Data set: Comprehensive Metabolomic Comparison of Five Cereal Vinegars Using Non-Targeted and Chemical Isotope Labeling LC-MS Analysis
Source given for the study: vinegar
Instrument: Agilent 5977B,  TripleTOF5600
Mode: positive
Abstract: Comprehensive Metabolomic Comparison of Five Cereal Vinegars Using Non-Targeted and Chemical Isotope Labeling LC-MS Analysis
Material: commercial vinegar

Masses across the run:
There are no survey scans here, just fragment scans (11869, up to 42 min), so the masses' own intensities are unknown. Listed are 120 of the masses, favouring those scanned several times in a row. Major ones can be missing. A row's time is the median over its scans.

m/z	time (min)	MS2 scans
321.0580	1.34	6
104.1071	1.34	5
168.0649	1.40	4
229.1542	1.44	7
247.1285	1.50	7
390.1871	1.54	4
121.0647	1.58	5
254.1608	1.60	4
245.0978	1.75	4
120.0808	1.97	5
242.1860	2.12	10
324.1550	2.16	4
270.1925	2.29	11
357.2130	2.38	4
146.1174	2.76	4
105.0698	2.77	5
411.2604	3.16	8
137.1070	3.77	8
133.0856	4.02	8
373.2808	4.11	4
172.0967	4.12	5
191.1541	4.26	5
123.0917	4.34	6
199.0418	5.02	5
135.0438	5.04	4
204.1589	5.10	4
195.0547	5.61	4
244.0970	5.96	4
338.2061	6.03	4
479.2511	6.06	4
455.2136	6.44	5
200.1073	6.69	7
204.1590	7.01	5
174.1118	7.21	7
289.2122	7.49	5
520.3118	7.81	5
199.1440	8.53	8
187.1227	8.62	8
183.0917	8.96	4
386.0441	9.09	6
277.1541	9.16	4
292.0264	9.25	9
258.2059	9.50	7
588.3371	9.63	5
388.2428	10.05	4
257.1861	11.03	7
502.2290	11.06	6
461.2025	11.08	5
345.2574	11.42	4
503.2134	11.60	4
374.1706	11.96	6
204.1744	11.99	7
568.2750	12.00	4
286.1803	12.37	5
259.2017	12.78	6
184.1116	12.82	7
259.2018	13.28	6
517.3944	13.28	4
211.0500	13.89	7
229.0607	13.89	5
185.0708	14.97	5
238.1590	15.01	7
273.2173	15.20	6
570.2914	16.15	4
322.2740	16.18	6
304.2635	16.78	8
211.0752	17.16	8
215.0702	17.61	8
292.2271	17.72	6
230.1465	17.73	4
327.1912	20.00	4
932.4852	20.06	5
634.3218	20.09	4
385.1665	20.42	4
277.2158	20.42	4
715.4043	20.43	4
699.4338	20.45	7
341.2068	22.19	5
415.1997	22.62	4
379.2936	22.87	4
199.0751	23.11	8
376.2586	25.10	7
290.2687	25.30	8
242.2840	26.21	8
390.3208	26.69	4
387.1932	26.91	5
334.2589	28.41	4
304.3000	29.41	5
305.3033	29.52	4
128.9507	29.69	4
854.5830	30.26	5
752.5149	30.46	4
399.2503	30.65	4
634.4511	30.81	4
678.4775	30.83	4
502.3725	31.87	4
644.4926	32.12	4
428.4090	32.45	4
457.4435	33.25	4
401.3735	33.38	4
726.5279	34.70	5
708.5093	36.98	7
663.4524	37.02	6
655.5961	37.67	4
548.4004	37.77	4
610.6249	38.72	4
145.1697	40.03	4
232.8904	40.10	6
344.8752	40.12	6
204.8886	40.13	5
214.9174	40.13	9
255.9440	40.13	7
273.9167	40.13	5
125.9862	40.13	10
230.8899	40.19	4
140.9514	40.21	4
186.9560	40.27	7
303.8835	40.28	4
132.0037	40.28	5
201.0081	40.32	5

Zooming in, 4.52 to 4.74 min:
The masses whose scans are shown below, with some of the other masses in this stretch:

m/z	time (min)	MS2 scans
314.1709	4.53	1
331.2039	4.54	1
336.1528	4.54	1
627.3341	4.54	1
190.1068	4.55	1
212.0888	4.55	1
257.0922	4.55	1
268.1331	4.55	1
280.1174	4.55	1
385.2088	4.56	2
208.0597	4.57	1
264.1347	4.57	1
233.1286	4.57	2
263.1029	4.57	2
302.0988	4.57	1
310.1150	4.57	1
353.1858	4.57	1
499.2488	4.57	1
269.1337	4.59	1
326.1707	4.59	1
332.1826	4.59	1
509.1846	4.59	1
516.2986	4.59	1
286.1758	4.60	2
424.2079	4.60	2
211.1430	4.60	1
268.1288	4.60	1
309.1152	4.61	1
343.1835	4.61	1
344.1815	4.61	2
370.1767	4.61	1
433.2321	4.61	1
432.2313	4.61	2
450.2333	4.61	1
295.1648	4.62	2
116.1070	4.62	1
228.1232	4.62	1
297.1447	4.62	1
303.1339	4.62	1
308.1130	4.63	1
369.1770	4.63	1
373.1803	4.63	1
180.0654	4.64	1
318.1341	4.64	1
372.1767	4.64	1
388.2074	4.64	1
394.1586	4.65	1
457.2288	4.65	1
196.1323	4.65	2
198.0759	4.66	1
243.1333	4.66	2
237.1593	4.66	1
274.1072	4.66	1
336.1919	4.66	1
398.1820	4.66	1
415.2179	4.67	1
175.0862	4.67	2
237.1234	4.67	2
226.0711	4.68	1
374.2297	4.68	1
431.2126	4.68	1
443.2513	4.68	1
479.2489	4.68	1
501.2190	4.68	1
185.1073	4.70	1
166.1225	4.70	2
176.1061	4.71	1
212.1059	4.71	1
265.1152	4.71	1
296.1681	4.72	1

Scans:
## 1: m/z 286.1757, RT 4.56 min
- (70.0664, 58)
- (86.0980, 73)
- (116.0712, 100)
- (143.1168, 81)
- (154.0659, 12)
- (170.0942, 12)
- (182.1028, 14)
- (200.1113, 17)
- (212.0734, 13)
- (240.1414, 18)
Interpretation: C13H24N3O4+; most likely C13H23N3O4 as [M+H]+. No structure assigned. Estimated probability 0.97. Likely class: Carboxylic acids and derivatives.
Ranked candidates for C13H23N3O4 [M+H]+: CC(C)CC(N)C(=O)NCC(=O)N1CCCC1C(=O)O, p=0.18; Ile-Gly-Pro, CCC(C)C(N)C(=O)NCC(=O)N1CCCC1C(=O)O, p=0.12; Gly-Ile-Pro, CCC(C)C(NC(=O)CN)C(=O)N1CCCC1C(=O)O, p=0.11; Gly-Leu-Pro, CC(C)CC(NC(=O)CN)C(=O)N1CCCC1C(=O)O, p=0.11; Ala-Val-Pro, CC(N)C(=O)NC(C(=O)N1CCCC1C(=O)O)C(C)C, p=0.05; other, p=0.43
Annotated peaks: m/z 70.0664 C4H8N+; m/z 116.0712 C5H10NO2+; m/z 143.1168 C7H15N2O+; m/z 154.0659 C11H8N+

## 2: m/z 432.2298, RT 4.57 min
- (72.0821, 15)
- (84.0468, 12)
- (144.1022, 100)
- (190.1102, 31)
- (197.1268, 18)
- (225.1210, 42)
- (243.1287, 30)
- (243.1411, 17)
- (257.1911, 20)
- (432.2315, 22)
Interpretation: Fragments with one fitting formula: 72.0821 C4H10N+.

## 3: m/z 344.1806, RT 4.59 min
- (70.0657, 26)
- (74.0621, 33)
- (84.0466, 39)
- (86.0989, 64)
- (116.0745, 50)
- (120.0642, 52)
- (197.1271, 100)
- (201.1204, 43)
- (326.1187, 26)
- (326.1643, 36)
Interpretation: Fragments with one fitting formula: 70.0657 C4H8N+.

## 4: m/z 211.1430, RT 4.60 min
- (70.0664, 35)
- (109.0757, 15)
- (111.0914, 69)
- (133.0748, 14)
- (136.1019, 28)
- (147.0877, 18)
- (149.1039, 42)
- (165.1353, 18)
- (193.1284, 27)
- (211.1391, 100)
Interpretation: Fragments with one fitting formula: 111.0914 C6H11N2+, 109.0757 C6H9N2+, 70.0664 C4H8N+.

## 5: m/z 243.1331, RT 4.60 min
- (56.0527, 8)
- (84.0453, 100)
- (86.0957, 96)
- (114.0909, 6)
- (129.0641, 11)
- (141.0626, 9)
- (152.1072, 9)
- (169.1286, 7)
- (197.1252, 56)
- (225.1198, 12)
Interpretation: C11H19N2O4+; most likely C11H18N2O4 as [M+H]+. No structure assigned. Estimated probability 0.81. Likely class: Carboxylic acids and derivatives.
Ranked candidates for C11H18N2O4 [M+H]+: 3-(5-butan-2-yl-3,6-dioxopiperazin-2-yl)propanoic acid, CCC(C)C1NC(=O)C(CCC(=O)O)NC1=O, p=0.04; PyroglutamylIsoleucine, CCC(C)C(NC(=O)C1CCC(=O)N1)C(=O)O, p=0.04; Pyroglutamylleucine, CC(C)CC(NC(=O)C1CCC(=O)N1)C(=O)O, p=0.04; other, p=0.88
Annotated peaks: m/z 84.0453 C4H6NO+; m/z 86.0957 C5H12N+; m/z 114.0909 C6H12NO+; m/z 152.1072 C9H14NO+ loss of C2H5NO3

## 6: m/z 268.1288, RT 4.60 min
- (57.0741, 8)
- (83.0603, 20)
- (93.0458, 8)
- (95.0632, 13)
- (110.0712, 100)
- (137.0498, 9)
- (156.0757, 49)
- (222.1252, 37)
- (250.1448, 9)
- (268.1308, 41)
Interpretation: C12H18N3O4+; most likely C12H17N3O4 as [M+H]+. No structure assigned. Estimated probability 0.93. Likely class: Carboxylic acids and derivatives.
Annotated peaks: m/z 83.0603 C4H7N2+; m/z 93.0458 C5H5N2+; m/z 110.0712 C5H8N3+; m/z 156.0757 C6H10N3O2+; m/z 222.1252 C11H16N3O2+ loss of CH2O2; m/z 268.1308 C12H18N3O4+ precursor

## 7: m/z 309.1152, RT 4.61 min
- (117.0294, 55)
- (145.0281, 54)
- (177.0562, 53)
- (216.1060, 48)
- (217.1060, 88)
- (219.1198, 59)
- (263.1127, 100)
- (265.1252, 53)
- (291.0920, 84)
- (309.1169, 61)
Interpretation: Tentative composition C15H18NO6+. What was isolated is the M+1 isotope of that ion.

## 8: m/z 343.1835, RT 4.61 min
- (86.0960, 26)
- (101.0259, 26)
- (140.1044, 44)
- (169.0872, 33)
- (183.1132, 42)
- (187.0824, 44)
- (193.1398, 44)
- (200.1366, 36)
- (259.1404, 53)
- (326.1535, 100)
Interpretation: Neutral losses: C8H13NO5 to 140.1044. Fragments with one fitting formula: 86.0960 C5H12N+.

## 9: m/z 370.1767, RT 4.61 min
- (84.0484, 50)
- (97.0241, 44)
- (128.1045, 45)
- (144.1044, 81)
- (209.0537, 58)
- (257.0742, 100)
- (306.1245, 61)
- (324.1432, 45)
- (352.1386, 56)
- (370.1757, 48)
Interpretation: No confident match or formula.

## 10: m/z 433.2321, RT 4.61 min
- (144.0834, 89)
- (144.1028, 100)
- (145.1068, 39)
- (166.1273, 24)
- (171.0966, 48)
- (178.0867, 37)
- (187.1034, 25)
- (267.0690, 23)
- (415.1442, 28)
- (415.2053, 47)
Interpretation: Fragments with one fitting formula: 144.1028 C7H14NO2+.

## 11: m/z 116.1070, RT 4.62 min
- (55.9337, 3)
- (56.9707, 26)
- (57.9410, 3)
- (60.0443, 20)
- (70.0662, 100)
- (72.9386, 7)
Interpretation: Composition C6H14NO+; not identified further. Estimated probability 0.98.
Annotated peaks: m/z 60.0443 C2H6NO+ loss of C4H8; m/z 70.0662 C4H8N+ loss of C2H6O

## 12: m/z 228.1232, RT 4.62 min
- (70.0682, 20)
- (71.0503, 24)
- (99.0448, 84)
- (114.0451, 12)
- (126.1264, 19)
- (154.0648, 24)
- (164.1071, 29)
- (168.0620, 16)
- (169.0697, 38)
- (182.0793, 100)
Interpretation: Tentative composition C11H18NO4+.

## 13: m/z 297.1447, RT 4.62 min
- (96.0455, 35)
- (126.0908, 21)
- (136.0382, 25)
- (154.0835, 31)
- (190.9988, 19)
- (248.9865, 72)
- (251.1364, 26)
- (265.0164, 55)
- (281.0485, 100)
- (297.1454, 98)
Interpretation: Tentative composition C14H21N2O5+. This ion alone may not settle the call. Much of the strong signal is not assigned to this ion.

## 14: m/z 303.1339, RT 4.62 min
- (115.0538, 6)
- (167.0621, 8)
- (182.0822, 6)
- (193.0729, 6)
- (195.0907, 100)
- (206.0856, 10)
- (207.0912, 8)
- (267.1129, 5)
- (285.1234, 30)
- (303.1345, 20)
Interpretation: Tentatively Aspergillspin B, OCC(O)C(O)CC(O)c1nccc2c1[nH]c1ccccc12 (C16H18N2O4, [M+H]+). Estimated probability 0.59. Likely class: Harmala alkaloids.
Ranked candidates for C16H18N2O4 [M+H]+: Aspergillspin B, OCC(O)C(O)CC(O)c1nccc2c1[nH]c1ccccc12, p=0.59; other, p=0.41
Annotated peaks: m/z 115.0538 C9H7+; m/z 182.0822 C9H12NO3+; m/z 195.0907 C13H11N2+; m/z 207.0912 C14H11N2+; m/z 267.1129 C16H15N2O2+ loss of 2 H2O; m/z 285.1234 C16H17N2O3+ loss of H2O; m/z 303.1345 C16H19N2O4+ precursor

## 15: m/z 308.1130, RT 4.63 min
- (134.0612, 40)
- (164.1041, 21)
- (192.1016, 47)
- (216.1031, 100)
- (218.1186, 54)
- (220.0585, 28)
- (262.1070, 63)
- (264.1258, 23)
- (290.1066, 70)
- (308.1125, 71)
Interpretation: C15H18NO6+; most likely C15H17NO6 as [M+H]+. No structure assigned. Estimated probability 0.92.
Annotated peaks: m/z 134.0612 C8H8NO+; m/z 192.1016 C11H14NO2+; m/z 216.1031 C13H14NO2+ loss of C2H4O4; m/z 218.1186 C13H16NO2+ loss of C2H2O4; m/z 262.1070 C14H16NO4+ loss of CH2O2; m/z 308.1125 C15H18NO6+ precursor

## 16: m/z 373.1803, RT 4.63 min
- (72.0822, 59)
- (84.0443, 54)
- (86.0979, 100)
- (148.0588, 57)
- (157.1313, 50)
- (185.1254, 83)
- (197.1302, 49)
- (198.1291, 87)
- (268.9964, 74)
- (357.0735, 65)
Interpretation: Tentative composition C16H26N3O7+. What was isolated is the M+1 isotope of that ion.

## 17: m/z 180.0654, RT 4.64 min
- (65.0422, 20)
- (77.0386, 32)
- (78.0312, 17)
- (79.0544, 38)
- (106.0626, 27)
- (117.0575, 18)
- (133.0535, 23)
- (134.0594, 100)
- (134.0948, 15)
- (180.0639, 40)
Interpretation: C9H10NO3+; most likely C9H9NO3 as [M+H]+. No structure assigned. Estimated probability 0.98.
Ranked candidates for C9H9NO3 [M+H]+: O=C(O)CCC(=O)c1cccnc1, p=0.16; CC1C(=O)OCc2ccc(C=O)n21, p=0.04; other, p=0.80
Annotated peaks: m/z 77.0386 C6H5+; m/z 79.0544 C6H7+; m/z 134.0594 C8H8NO+ loss of CH2O2; m/z 180.0639 C9H10NO3+ precursor

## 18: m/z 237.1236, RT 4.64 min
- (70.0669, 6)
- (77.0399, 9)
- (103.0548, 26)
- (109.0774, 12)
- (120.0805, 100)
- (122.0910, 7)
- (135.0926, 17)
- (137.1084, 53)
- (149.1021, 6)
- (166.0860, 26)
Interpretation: C12H17N2O3+; most likely C12H16N2O3 as [M+H]+. No structure assigned. Estimated probability 0.97.
Ranked candidates for C12H16N2O3 [M+H]+: Ala-phe, CC(N)C(=O)NC(Cc1ccccc1)C(=O)O, p=0.06; beta-Ala-Phe, NCCC(=O)NC(Cc1ccccc1)C(=O)O, p=0.04; other, p=0.90
Annotated peaks: m/z 103.0548 C8H7+; m/z 109.0774 C6H9N2+; m/z 120.0805 C8H10N+; m/z 135.0926 C8H11N2+; m/z 137.1084 C8H13N2+; m/z 166.0860 C9H12NO2+ loss of C3H5NO

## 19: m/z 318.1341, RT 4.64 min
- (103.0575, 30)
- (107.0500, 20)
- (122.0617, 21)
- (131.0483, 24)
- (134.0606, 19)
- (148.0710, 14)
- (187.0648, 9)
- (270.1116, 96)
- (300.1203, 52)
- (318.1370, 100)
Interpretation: Fragments with one fitting formula: 107.0500 C7H7O+.

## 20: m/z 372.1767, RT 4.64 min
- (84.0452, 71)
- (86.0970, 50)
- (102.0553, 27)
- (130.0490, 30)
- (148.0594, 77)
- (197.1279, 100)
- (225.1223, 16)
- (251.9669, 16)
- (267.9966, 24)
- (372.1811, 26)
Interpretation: C16H26N3O7+; most likely C16H25N3O7 as [M+H]+. No structure assigned. Estimated probability 0.89. Likely class: Polypeptides.
Ranked candidates: CC(C)CC(NC(=O)C1CCC(=O)N1)C(=O)NC(CCC(=O)O)C(=O)O as [M+H]+ (in silico), p=0.15; Glu-Leu-Glu, CC(C)CC(NC(=O)C(N)CCC(=O)O)C(=O)NC(CCC(=O)O)C(=O)O as [M+H-H2O]+, p=0.10; other, p=0.75
Annotated peaks: m/z 84.0452 C4H6NO+; m/z 86.0970 C5H12N+; m/z 102.0553 C4H8NO2+; m/z 130.0490 C5H8NO3+; m/z 148.0594 C5H10NO4+; m/z 197.1279 C10H17N2O2+; m/z 225.1223 C11H17N2O3+; m/z 372.1811 C16H26N3O7+ precursor

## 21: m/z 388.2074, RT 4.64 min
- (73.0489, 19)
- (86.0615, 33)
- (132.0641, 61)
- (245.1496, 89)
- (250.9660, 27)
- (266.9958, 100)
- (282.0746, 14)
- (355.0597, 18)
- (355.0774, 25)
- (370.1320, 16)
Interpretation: No annotation.

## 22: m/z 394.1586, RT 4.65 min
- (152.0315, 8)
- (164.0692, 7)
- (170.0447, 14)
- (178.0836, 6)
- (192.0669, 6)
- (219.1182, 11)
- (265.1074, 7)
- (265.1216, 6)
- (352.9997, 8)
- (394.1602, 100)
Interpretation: Appears at about the same time as scan 20, and the two masses fit one molecule, C16H25N3O7, as [M+H]+ there and [M+Na]+ here. So this ion is probably C16H25N3NaO7+.
Annotated peaks: m/z 164.0692 C7H11NNaO2+; m/z 170.0447 C7H8NO4+; m/z 192.0669 C10H10NO3+; m/z 265.1074 C14H17O5+; m/z 394.1602 C16H25N3NaO7+ precursor

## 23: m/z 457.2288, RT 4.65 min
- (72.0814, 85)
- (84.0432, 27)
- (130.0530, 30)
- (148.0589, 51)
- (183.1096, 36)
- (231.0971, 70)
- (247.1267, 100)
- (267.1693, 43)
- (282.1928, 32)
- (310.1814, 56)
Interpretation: Fragments with one fitting formula: 72.0814 C4H10N+.

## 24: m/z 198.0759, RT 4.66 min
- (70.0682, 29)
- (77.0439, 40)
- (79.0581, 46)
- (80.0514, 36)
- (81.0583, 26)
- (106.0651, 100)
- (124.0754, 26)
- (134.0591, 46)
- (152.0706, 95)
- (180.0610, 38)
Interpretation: C9H12NO4+; most likely C9H11NO4 as [M+H]+. No structure assigned. Estimated probability 0.82.
Annotated peaks: m/z 106.0651 C7H8N+ loss of C2H4O4; m/z 124.0754 C7H10NO+ loss of C2H2O3; m/z 134.0591 C8H8NO+ loss of CH2O2 + H2O; m/z 152.0706 C8H10NO2+ loss of CH2O2

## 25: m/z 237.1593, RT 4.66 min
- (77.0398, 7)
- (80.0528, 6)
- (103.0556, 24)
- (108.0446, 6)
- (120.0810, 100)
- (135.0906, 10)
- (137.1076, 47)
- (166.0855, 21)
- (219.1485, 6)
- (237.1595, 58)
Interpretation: C13H21N2O2+; most likely C13H20N2O2 as [M+H]+. No structure assigned. Estimated probability 0.88.
Annotated peaks: m/z 77.0398 C6H5+; m/z 108.0446 C6H6NO+; m/z 120.0810 C8H10N+; m/z 135.0906 C8H11N2+; m/z 137.1076 C8H13N2+; m/z 166.0855 C9H12NO2+ loss of C4H9N; m/z 219.1485 C13H19N2O+ loss of H2O; m/z 237.1595 C13H21N2O2+ precursor

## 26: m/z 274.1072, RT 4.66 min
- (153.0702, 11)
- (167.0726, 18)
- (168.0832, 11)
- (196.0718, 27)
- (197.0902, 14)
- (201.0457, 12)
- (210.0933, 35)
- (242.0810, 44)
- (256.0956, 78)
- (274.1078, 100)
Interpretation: C15H16NO4+; most likely C15H15NO4 as [M+H]+. No structure assigned. Estimated probability 0.77.
Annotated peaks: m/z 153.0702 C12H9+; m/z 242.0810 C14H12NO3+ loss of CH4O; m/z 256.0956 C15H14NO3+ loss of H2O; m/z 274.1078 C15H16NO4+ precursor

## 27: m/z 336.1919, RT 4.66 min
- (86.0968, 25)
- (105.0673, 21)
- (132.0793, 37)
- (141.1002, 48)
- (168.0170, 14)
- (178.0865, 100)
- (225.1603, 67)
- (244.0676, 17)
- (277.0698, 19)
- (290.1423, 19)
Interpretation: Tentatively H-Tyr-Leu-OH, CC(C)CC(NC(=O)C(N)Cc1ccc(O)cc1)C(=O)O or a related isomer (C15H22N2O4, [M+CH3CN+H]+). This ion alone may not settle the call. Estimated probability 0.51.
Annotated peaks: m/z 86.0968 C5H12N+; m/z 178.0865 C10H12NO2+; m/z 225.1603 C12H21N2O2+

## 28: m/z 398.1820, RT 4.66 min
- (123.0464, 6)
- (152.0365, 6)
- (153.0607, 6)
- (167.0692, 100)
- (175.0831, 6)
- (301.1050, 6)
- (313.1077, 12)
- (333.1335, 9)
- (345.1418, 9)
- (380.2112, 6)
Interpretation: Tentative composition C20H24N5O4+. Estimated probability 0.57.
Annotated peaks: m/z 175.0831 C5H11N4O3+; m/z 313.1077 C19H13N4O+; m/z 333.1335 C19H17N4O2+

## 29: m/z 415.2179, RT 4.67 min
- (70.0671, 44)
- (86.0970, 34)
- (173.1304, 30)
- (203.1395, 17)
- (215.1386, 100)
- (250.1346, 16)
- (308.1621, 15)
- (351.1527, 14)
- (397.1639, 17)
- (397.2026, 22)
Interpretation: Tentative composition C18H31N4O7+. Estimated probability 0.54.
Annotated peaks: m/z 86.0970 C5H12N+; m/z 203.1395 C9H19N2O3+; m/z 215.1386 C10H19N2O3+; m/z 250.1346 C16H16N3+; m/z 351.1527 C17H23N2O6+

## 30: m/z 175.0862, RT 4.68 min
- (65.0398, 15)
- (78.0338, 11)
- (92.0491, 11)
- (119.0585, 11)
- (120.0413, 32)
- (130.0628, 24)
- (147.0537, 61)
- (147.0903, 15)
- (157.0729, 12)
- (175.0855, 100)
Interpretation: Fragments with one fitting formula: 78.0338 C5H4N+, 65.0398 C5H5+.

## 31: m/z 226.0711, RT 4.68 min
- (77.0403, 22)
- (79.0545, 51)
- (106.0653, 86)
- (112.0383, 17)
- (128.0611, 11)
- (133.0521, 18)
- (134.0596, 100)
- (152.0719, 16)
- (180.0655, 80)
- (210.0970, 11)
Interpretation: C10H12NO5+; most likely C10H11NO5 as [M+H]+. No structure assigned. Estimated probability 0.85.
Annotated peaks: m/z 79.0545 C6H7+; m/z 106.0653 C7H8N+; m/z 112.0383 C5H6NO2+; m/z 134.0596 C8H8NO+ loss of C2H4O4; m/z 152.0719 C8H10NO2+ loss of C2H2O3; m/z 180.0655 C9H10NO3+ loss of CH2O2

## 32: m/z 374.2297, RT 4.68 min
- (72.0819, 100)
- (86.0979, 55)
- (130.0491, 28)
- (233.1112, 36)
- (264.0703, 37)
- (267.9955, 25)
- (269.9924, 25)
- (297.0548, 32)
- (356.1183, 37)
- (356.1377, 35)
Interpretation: Fragments with one fitting formula: 72.0819 C4H10N+.

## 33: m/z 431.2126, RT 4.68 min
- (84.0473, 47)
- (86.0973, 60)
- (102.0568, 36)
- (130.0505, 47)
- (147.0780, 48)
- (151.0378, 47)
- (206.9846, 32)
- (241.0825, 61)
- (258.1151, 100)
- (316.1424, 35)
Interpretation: Tentative composition C18H31N4O8+. Estimated probability 0.66.
Annotated peaks: m/z 86.0973 C5H12N+; m/z 130.0505 C5H8NO3+; m/z 241.0825 C10H13N2O5+

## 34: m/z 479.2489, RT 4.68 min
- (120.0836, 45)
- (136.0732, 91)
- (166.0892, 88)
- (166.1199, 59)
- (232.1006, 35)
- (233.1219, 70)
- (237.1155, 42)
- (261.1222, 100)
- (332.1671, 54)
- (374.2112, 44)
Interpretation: No confident match or formula.

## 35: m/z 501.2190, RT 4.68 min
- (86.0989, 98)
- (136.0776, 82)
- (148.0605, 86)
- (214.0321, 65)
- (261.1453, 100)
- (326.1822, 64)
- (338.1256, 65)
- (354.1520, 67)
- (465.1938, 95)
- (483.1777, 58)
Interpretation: No confident match or formula.

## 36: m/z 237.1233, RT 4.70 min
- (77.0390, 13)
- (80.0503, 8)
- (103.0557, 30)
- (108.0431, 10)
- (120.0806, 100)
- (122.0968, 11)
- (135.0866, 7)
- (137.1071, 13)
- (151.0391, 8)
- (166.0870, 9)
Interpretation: C12H17N2O3+; most likely C12H16N2O3 as [M+H]+. No structure assigned. Estimated probability 0.98.
Annotated peaks: m/z 77.0390 C6H5+; m/z 80.0503 C5H6N+; m/z 120.0806 C8H10N+; m/z 122.0968 C8H12N+; m/z 137.1071 C8H13N2+; m/z 151.0391 C8H7O3+ loss of C4H10N2; m/z 166.0870 C9H12NO2+ loss of C3H5NO

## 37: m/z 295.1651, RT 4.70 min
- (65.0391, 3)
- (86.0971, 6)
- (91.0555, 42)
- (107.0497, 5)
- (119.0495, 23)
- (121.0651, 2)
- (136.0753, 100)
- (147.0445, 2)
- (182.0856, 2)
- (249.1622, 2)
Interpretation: [M+H]+ of C15H22N2O4: H-Tyr-Leu-OH, CC(C)CC(NC(=O)C(N)Cc1ccc(O)cc1)C(=O)O, or an isomer much like it. Estimated probability 0.93. Likely class: Carboxylic acids and derivatives.
Ranked candidates for C15H22N2O4 [M+H]+: H-Tyr-Leu-OH, CC(C)CC(NC(=O)C(N)Cc1ccc(O)cc1)C(=O)O, p=0.20; H-Tyr-Ile-OH, CCC(C)C(NC(=O)C(N)Cc1ccc(O)cc1)C(=O)O, p=0.09; other, p=0.71
Annotated peaks: m/z 86.0971 C5H12N+; m/z 91.0555 C7H7+; m/z 107.0497 C7H7O+; m/z 119.0495 C8H7O+; m/z 136.0753 C8H10NO+

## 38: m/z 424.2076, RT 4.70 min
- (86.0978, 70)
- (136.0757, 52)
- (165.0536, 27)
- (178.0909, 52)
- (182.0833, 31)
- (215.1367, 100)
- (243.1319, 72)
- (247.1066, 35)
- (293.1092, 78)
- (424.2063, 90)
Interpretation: Tentative composition C20H30N3O7+.

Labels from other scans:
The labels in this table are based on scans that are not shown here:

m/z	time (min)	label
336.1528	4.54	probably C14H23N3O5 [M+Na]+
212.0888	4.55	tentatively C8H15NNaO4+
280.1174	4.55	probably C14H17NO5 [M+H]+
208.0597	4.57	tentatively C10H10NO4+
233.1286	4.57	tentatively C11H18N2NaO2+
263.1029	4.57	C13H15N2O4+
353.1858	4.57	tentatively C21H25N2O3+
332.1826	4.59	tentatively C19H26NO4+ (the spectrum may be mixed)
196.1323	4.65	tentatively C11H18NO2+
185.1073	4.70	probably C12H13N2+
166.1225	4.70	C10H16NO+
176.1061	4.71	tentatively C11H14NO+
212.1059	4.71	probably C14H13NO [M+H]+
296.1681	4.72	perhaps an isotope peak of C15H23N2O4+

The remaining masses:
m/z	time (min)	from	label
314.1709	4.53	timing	probably [M+H]+ of the molecule that gives 336.1528 (C14H23N3O5)
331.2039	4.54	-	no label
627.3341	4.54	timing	probably [2M+H]+ of the molecule that gives 336.1528 (C14H23N3O5)
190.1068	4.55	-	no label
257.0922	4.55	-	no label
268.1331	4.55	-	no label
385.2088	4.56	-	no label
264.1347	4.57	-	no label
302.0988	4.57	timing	probably [M+Na]+ of the molecule that gives 280.1174 (C14H17NO5)
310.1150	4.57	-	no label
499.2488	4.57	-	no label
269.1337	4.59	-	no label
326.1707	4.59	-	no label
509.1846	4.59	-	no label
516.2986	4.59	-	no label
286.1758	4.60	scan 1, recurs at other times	probably C13H23N3O4 [M+H]+ (perhaps background, or a peak's tail)
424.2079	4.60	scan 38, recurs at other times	tentatively C20H30N3O7+ (perhaps background, or a peak's tail)
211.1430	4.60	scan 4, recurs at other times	no label (perhaps background, or a peak's tail)
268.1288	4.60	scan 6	probably C12H17N3O4 [M+H]+
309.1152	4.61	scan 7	perhaps an isotope peak of C15H18NO6+
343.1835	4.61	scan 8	no label
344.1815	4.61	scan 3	no label
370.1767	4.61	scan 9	no label
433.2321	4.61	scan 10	no label
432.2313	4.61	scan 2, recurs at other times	no label (perhaps background, or a peak's tail)
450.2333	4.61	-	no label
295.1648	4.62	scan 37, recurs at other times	H-Tyr-Leu-OH or an isomer, C15H22N2O4 [M+H]+ (perhaps background, or a peak's tail)
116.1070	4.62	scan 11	C6H14NO+
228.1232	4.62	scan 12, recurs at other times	tentatively C11H18NO4+ (perhaps background, or a peak's tail)
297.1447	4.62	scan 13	tentatively C14H21N2O5+ (the spectrum may be mixed)
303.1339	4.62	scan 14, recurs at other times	tentatively Aspergillspin B, C16H18N2O4 [M+H]+ (perhaps background, or a peak's tail)
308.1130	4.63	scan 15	probably C15H17NO6 [M+H]+
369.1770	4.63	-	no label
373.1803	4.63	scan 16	perhaps an isotope peak of C16H26N3O7+
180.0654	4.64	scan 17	probably C9H9NO3 [M+H]+
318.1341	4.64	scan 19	no label
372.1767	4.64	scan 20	probably C16H25N3O7 [M+H]+
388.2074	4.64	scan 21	no label
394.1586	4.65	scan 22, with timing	probably [M+Na]+ of the molecule that gives 372.1767 (C16H25N3O7)
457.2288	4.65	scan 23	no label
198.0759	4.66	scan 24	probably C9H11NO4 [M+H]+
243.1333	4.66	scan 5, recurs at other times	probably C11H18N2O4 [M+H]+ (perhaps background, or a peak's tail)
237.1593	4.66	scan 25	probably C13H20N2O2 [M+H]+
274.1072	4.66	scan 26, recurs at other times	probably C15H15NO4 [M+H]+ (perhaps background, or a peak's tail)
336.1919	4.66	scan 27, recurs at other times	tentatively H-Tyr-Leu-OH or an isomer, C15H22N2O4 [M+CH3CN+H]+ (perhaps background, or a peak's tail)
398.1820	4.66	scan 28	tentatively C20H24N5O4+
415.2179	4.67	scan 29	tentatively C18H31N4O7+
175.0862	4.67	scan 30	no label
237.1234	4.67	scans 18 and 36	probably C12H16N2O3 [M+H]+
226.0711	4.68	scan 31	probably C10H11NO5 [M+H]+
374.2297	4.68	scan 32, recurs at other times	no label (perhaps background, or a peak's tail)
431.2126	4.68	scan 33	tentatively C18H31N4O8+
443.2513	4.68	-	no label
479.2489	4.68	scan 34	no label
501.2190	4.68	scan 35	no label
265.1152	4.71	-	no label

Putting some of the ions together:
- At 4.54 min, 3 masses probably come from one molecule, C14H23N3O5: 336.1528 [M+Na]+, 314.1709 [M+H]+ and 627.3341 [2M+H]+.
- At 4.55 min, 2 masses probably come from one molecule, C14H17NO5: 280.1174 [M+H]+ and 302.0988 [M+Na]+.
- At 4.64 min, 2 masses probably come from one molecule, C16H25N3O7: 372.1767 [M+H]+ and 394.1586 [M+Na]+.